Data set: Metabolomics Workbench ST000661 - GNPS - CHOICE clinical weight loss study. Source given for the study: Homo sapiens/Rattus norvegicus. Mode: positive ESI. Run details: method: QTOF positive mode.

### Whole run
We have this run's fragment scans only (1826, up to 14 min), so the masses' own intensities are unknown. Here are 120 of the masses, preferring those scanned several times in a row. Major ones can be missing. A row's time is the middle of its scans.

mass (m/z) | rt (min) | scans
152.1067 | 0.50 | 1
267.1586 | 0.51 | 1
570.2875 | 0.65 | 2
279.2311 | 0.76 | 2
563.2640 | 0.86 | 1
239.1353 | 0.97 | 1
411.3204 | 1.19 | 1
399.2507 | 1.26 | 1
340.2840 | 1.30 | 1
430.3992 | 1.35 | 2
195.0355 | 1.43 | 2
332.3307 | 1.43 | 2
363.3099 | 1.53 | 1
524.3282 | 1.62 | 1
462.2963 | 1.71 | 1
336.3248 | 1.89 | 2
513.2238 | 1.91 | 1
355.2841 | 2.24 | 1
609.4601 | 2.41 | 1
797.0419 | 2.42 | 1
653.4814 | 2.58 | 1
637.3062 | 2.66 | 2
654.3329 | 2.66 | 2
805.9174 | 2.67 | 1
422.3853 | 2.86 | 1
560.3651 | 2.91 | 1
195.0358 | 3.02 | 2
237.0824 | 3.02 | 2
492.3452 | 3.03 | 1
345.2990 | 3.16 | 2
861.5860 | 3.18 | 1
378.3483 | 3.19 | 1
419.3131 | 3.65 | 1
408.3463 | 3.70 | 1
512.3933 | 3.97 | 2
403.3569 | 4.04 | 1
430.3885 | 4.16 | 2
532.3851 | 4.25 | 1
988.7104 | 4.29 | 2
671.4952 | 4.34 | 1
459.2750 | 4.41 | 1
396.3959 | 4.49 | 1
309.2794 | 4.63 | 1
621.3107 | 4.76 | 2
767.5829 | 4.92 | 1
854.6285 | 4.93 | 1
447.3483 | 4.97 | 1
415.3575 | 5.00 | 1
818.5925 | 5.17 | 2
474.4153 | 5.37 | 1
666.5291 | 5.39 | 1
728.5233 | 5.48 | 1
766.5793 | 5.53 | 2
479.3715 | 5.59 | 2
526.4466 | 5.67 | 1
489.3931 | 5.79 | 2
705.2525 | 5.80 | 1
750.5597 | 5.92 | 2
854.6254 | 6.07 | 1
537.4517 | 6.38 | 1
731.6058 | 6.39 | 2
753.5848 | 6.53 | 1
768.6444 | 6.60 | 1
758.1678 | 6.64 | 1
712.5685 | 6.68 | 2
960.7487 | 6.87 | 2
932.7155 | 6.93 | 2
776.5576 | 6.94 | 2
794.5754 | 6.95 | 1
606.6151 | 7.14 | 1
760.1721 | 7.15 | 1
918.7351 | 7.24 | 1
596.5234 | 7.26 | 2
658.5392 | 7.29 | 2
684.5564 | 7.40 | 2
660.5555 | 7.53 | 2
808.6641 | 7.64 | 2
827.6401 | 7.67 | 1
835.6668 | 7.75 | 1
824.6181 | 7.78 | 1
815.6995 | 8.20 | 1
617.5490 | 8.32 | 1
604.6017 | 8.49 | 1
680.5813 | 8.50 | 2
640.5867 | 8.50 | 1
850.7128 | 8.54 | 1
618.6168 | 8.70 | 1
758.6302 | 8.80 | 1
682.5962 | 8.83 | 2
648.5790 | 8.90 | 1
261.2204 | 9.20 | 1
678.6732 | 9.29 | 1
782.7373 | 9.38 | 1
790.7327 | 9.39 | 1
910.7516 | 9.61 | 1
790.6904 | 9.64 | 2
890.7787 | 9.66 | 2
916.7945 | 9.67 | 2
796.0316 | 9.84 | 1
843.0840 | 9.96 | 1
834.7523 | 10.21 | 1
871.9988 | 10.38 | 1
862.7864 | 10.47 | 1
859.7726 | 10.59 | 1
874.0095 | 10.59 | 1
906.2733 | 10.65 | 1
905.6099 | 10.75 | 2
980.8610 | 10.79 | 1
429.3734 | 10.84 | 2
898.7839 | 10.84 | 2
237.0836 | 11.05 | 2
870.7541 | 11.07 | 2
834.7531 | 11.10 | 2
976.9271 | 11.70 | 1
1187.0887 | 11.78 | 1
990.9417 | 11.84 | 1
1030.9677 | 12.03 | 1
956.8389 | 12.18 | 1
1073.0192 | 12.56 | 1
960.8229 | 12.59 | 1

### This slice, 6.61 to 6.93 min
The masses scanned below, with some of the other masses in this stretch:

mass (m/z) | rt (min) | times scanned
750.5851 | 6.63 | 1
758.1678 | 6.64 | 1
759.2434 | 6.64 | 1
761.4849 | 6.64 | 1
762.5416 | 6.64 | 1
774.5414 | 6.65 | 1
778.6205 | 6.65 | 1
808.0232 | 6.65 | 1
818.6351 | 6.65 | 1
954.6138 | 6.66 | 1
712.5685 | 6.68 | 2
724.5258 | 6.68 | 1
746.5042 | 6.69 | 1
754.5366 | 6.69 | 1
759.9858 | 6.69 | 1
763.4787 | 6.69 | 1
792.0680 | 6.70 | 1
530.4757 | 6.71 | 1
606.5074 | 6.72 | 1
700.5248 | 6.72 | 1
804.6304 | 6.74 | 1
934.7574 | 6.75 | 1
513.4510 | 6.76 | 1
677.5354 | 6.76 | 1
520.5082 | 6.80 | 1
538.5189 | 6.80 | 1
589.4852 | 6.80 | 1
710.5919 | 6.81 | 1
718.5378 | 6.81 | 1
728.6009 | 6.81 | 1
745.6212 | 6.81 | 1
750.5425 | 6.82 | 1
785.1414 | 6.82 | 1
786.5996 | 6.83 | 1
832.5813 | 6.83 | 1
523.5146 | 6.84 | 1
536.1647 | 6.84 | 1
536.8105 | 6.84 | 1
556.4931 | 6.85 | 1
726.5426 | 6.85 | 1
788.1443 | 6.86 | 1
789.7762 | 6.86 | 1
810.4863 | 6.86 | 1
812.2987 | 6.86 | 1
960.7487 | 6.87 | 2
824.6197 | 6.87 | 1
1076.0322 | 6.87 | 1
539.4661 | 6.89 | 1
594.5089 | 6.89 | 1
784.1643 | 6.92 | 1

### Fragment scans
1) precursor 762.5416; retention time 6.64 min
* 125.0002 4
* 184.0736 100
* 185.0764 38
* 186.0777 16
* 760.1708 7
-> Level 3: PC O-36:7 | C44H76NO7P | [M+H]+.
Fragment ions:
184.0736 = C5H15NO4P+
125.0002 = C2H6O4P+

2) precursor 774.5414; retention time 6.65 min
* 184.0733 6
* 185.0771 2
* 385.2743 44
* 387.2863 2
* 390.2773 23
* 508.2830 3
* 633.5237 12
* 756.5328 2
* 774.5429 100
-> Ion formula C45H77NO7P+; adduct and structure open. Confidence 1.00. Likely class: Glycerophospholipids.
Fragment ions:
774.5429 = C45H77NO7P+ (precursor)
756.5328 = C45H75NO6P+ (loss of H2O)
633.5237 = C43H69O3+
508.2830 = C27H43NO6P+
385.2743 = C25H37O3+
184.0733 = C5H15NO4P+

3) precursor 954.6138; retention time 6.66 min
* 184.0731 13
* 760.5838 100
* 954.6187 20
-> Best ion formula, uncertain: C53H90NNaO10P+. This ion alone may not settle the call.

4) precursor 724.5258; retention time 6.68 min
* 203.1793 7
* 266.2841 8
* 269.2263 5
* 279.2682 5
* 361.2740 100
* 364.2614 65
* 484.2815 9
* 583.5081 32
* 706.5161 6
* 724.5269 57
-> A weak lead: PE O-36:5, C41H74NO7P, [M+H]+. Confidence 0.59.
Fragment ions:
724.5269 = C41H75NO7P+ (precursor)
706.5161 = C41H73NO6P+ (loss of H2O)
583.5081 = C39H67O3+
484.2815 = C25H43NO6P+
361.2740 = C23H37O3+
279.2682 = C19H35O+
269.2263 = C20H29+
266.2841 = C18H36N+
203.1793 = C15H23+

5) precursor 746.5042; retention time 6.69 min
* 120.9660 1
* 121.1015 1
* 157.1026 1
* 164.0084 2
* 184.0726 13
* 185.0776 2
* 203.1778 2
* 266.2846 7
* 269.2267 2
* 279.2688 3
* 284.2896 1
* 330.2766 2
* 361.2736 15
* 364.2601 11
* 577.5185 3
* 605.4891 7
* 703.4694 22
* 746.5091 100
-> Elutes with scan 4, and together they fit one molecule, C41H74NO7P, as [M+H]+ there and [M+Na]+ here. So this ion is probably C41H74NNaO7P+.
Fragment ions:
746.5091 = C41H74NNaO7P+ (precursor)
703.4694 = C39H69NaO7P+ (loss of C2H5N)
605.4891 = C39H66NaO3+
330.2766 = C20H37NNaO+
279.2688 = C19H35O+
269.2267 = C20H29+
266.2846 = C18H36N+
164.0084 = C2H8NNaO4P+
121.1015 = C9H13+

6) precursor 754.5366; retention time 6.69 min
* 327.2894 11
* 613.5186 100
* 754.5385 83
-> Ion formula C42H77NO8P+; adduct and structure open. Confidence 1.00. Likely class: Glycerophospholipids.
Fragment ions:
754.5385 = C42H77NO8P+ (precursor)
613.5186 = C40H69O4+
327.2894 = C20H39O3+

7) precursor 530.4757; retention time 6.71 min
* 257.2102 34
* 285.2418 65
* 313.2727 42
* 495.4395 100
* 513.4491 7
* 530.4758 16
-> DG 28:0, C31H60O5, [M+NH4]+; diacylglycerol by its class-specific fragments.
Fragment ions:
530.4758 = C31H64NO5+ (precursor)
513.4491 = C31H61O5+ (loss of NH3)
495.4395 = C31H59O4+ (loss of H2O + NH3)
313.2727 = C19H37O3+
285.2418 = C17H33O3+
257.2102 = C15H29O3+

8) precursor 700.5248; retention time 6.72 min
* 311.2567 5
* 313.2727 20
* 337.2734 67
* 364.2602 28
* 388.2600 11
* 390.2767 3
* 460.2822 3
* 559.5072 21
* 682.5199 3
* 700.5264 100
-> A weak lead: PE O-34:3, C39H74NO7P, [M+H]+. Confidence 0.57.
Fragment ions:
700.5264 = C39H75NO7P+ (precursor)
682.5199 = C39H73NO6P+ (loss of H2O)
559.5072 = C37H67O3+
460.2822 = C23H43NO6P+
390.2767 = C20H41NO4P+
388.2600 = C20H39NO4P+
364.2602 = C18H39NO4P+
337.2734 = C21H37O3+
313.2727 = C19H37O3+
311.2567 = C19H35O3+

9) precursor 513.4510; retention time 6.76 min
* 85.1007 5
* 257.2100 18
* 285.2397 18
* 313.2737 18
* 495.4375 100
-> Appears at about the same time as scan 7, and together they fit one molecule, C31H60O5, as [M+NH4]+ there and [M+H]+ here. The ion is then C31H61O5+.

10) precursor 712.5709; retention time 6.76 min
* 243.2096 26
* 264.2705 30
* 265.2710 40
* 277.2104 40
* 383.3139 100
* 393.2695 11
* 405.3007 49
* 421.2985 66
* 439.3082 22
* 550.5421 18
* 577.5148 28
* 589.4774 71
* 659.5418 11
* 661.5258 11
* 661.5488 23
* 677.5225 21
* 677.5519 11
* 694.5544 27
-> The fragments point to hexosylceramide: HexCer 18:1;O2/17:1, C41H77NO8, [M+H]+. Double-bond positions are not determined.
Fragment ions:
661.5258 = C40H71NO6+•
659.5418 = C38H75O8+ (loss of C3H3N)
439.3082 = C25H43O6+
383.3139 = C23H43O4+
243.2096 = C18H27+

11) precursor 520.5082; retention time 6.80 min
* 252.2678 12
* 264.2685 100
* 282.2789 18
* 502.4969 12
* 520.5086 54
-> Ion formula C34H66NO2+; adduct and structure open. Confidence 1.00. Likely class: Sphingolipids.
Fragment ions:
520.5086 = C34H66NO2+ (precursor)
502.4969 = C34H64NO+ (loss of H2O)
282.2789 = C18H36NO+
264.2685 = C18H34N+
252.2678 = C17H34N+

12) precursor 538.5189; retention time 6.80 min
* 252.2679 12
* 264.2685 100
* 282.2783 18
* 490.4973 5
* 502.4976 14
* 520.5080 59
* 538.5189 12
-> Cer 18:1;O2/16:0, C34H67NO3, [M+H]+; ceramide by its class-specific fragments. Double-bond positions are not determined.
Fragment ions:
538.5189 = C34H68NO3+ (precursor)
520.5080 = C34H66NO2+ (loss of H2O)
502.4976 = C34H64NO+ (loss of 2 H2O)
490.4973 = C33H64NO+ (loss of CH4O2)
282.2783 = C18H36NO+
264.2685 = C18H34N+
252.2679 = C17H34N+

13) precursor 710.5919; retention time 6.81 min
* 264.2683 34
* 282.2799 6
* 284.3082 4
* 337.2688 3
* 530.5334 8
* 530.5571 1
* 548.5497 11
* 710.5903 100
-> Likely formula C42H81NO8 ([M+H-H2O]+, ion C42H80NO7+). Confidence 0.91.
Fragment ions:
710.5903 = C42H80NO7+ (precursor)
282.2799 = C18H36NO+
264.2683 = C18H34N+

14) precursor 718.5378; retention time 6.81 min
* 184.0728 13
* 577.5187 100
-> Ion formula C39H77NO8P+; adduct and structure open. Confidence 0.99. Likely class: Glycerophospholipids.
Fragment ions:
577.5187 = C37H69O4+
184.0728 = C5H15NO4P+

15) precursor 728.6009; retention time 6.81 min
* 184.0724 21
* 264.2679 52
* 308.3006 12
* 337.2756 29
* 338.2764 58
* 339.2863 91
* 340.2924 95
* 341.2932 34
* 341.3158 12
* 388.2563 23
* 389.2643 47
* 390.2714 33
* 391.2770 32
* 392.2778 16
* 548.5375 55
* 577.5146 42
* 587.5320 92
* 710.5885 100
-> Elutes with scan 13, and together they fit one molecule, C42H81NO8, as [M+H-H2O]+ there and [M+H]+ here. HexCer 18:1;O2/18:0, C42H81NO8, [M+H]+; hexosylceramide by its class-specific fragments. Double-bond positions are not determined.
Fragment ions:
548.5375 = C36H70NO2+
337.2756 = C21H37O3+
264.2679 = C18H34N+

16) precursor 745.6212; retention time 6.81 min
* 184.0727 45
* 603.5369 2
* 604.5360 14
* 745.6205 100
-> Lipid: SM 37:1;O2 (C42H85N2O6P, [M+H]+).
Fragment ions:
745.6205 = C42H86N2O6P+ (precursor)
184.0727 = C5H15NO4P+

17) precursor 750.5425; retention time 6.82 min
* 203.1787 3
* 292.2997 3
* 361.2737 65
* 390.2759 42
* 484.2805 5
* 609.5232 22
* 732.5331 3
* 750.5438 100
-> Likely formula C43H76NO7P ([M+H]+, ion C43H77NO7P+). Confidence 0.99.
Fragment ions:
750.5438 = C43H77NO7P+ (precursor)
732.5331 = C43H75NO6P+ (loss of H2O)
484.2805 = C25H43NO6P+
390.2759 = C20H41NO4P+
361.2737 = C23H37O3+
292.2997 = C20H38N+
203.1787 = C15H23+

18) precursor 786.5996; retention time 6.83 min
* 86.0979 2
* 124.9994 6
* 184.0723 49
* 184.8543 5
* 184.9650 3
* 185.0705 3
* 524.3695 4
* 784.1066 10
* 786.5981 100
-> [M+H]+ of PC 36:2, C44H84NO8P (rule-based lipid annotation).
Fragment ions:
786.5981 = C44H85NO8P+ (precursor)
524.3695 = C26H55NO7P+
184.0723 = C5H15NO4P+
124.9994 = C2H6O4P+

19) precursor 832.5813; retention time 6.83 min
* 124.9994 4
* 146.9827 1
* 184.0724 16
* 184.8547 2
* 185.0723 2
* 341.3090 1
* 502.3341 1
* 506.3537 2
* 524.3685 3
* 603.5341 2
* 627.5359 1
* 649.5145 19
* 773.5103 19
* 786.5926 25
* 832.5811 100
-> Best ion formula, uncertain: C46H84NNaO8P+. Confidence 0.75. Likely class: Glycerophospholipids.
Fragment ions:
832.5811 = C46H84NNaO8P+ (precursor)
773.5103 = C43H75NaO8P+ (loss of C3H9N)
146.9827 = C2H5NaO4P+

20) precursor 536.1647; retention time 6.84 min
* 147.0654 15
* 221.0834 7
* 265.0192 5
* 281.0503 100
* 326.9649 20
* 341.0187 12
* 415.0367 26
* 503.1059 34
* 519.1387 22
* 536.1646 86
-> Likely siloxane background ion. Confidence 0.95.

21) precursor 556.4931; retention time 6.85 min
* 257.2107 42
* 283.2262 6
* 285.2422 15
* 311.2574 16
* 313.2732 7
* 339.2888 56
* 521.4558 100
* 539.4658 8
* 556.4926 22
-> [M+NH4]+ of DG 30:1, C33H62O5 (rule-based lipid annotation).
Fragment ions:
556.4926 = C33H66NO5+ (precursor)
539.4658 = C33H63O5+ (loss of NH3)
521.4558 = C33H61O4+ (loss of H2O + NH3)
339.2888 = C21H39O3+
313.2732 = C19H37O3+
311.2574 = C19H35O3+
285.2422 = C17H33O3+
283.2262 = C17H31O3+
257.2107 = C15H29O3+

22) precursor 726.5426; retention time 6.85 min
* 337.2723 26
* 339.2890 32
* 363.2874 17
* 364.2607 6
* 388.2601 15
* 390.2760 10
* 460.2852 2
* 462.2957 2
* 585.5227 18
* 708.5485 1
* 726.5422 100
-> Likely formula C41H76NO7P ([M+H]+, ion C41H77NO7P+). Confidence 0.95. Likely class: Glycerophospholipids.
Fragment ions:
726.5422 = C41H77NO7P+ (precursor)
585.5227 = C39H69O3+
462.2957 = C23H45NO6P+
460.2852 = C23H43NO6P+
390.2760 = C20H41NO4P+
388.2601 = C20H39NO4P+
364.2607 = C18H39NO4P+
363.2874 = C23H39O3+
339.2890 = C21H39O3+
337.2723 = C21H37O3+

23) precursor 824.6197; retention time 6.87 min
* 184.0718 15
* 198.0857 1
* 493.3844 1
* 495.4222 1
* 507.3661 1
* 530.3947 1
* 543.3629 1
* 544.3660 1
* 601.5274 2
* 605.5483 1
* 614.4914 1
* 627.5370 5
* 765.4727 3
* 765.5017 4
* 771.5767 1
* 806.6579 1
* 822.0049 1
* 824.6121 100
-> Ion formula C47H87NO8P+; adduct and structure open. This scan alone may not settle the call.

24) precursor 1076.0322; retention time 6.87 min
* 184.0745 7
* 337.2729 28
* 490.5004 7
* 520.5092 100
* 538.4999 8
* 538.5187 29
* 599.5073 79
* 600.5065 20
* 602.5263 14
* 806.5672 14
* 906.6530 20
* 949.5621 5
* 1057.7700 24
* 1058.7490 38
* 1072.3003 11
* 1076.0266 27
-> Elutes with scan 12, and the two masses fit one molecule, C34H67NO3, as [M+H]+ there and [2M+H]+ here. So this ion is probably C68H135N2O6+.

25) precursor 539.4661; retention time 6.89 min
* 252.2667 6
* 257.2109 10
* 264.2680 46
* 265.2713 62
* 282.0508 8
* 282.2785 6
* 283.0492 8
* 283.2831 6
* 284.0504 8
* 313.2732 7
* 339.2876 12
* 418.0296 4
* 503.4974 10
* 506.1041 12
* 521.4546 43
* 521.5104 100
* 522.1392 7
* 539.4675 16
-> Elutes with scan 21, and together they fit one molecule, C33H62O5, as [M+NH4]+ there and [M+H]+ here. The ion is then C33H63O5+.

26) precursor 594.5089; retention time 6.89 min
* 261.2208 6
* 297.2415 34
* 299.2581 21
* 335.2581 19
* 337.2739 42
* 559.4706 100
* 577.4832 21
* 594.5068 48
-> diacylglycerol; DG 33:3; C36H64O5; [M+NH4]+.
Fragment ions:
594.5068 = C36H68NO5+ (precursor)
577.4832 = C36H65O5+ (loss of NH3)
559.4706 = C36H63O4+ (loss of H2O + NH3)
337.2739 = C21H37O3+
335.2581 = C21H35O3+
299.2581 = C18H35O3+
297.2415 = C18H33O3+
261.2208 = C18H29O+

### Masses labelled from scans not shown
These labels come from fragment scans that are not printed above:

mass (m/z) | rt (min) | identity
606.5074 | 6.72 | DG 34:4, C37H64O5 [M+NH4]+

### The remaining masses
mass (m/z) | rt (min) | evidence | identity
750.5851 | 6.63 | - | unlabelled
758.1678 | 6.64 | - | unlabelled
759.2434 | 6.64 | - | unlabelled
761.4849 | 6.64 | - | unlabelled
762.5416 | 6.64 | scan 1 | PC O-36:7, C44H76NO7P [M+H]+
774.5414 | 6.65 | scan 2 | C45H77NO7P+
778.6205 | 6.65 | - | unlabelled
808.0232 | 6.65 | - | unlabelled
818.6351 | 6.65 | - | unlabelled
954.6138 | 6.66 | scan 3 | tentatively C53H90NNaO10P+
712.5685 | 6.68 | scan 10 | HexCer 18:1;O2/17:1, C41H77NO8 [M+H]+
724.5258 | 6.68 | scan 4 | tentatively PE O-36:5, C41H74NO7P [M+H]+
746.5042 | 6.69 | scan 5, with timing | probably [M+Na]+ of the molecule that gives 724.5258 (tentatively PE O-36:5)
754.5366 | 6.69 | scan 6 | C42H77NO8P+
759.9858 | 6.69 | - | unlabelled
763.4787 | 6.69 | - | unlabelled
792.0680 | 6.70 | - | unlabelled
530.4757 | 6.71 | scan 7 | DG 28:0, C31H60O5 [M+NH4]+
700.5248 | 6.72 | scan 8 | tentatively PE O-34:3, C39H74NO7P [M+H]+
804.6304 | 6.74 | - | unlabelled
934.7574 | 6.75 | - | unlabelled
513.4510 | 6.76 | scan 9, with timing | probably [M+H]+ of the molecule that gives 530.4757 (DG 28:0)
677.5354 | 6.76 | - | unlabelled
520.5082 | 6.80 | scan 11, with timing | probably [M+H-H2O]+ of the molecule that gives 538.5189 (Cer 18:1;O2/16:0)
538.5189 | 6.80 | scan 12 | Cer 18:1;O2/16:0, C34H67NO3 [M+H]+
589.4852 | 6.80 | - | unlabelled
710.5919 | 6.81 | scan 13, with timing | probably [M+H-H2O]+ of the molecule that gives 728.6009 (HexCer 18:1;O2/18:0)
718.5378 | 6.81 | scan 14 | C39H77NO8P+
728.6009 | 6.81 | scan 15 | HexCer 18:1;O2/18:0, C42H81NO8 [M+H]+
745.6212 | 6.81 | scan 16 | SM 37:1;O2, C42H85N2O6P [M+H]+
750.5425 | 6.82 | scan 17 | probably C43H76NO7P [M+H]+
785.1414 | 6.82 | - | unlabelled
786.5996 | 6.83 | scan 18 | PC 36:2, C44H84NO8P [M+H]+
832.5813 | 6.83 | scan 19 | tentatively C46H84NNaO8P+
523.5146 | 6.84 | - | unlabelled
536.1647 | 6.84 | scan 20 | probably a siloxane background ion
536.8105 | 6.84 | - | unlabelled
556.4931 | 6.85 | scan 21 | DG 30:1, C33H62O5 [M+NH4]+
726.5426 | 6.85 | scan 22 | probably C41H76NO7P [M+H]+
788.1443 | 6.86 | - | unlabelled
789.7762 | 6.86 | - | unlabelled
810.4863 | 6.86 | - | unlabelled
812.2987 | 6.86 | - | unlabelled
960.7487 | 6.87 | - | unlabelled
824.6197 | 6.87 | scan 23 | probably C47H87NO8P+
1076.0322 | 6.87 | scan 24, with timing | probably [2M+H]+ of the molecule that gives 538.5189 (Cer 18:1;O2/16:0)
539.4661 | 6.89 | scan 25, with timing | probably [M+H]+ of the molecule that gives 556.4931 (DG 30:1)
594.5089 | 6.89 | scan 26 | DG 33:3, C36H64O5 [M+NH4]+
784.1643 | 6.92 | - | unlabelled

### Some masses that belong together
- At 6.68 min, 2 masses probably come from one molecule, tentatively PE O-36:5 (C41H74NO7P): 724.5258 [M+H]+ and 746.5042 [M+Na]+.
- At 6.71 min, 2 masses probably come from one molecule, DG 28:0 (C31H60O5): 530.4757 [M+NH4]+ and 513.4510 [M+H]+.
- At 6.80 min, 3 masses probably come from one molecule, Cer 18:1;O2/16:0 (C34H67NO3): 538.5189 [M+H]+, 520.5082 [M+H-H2O]+ and 1076.0322 [2M+H]+.
- At 6.81 min, 2 masses probably come from one molecule, HexCer 18:1;O2/18:0 (C42H81NO8): 728.6009 [M+H]+ and 710.5919 [M+H-H2O]+.
- At 6.85 min, 2 masses probably come from one molecule, DG 30:1 (C33H62O5): 556.4931 [M+NH4]+ and 539.4661 [M+H]+.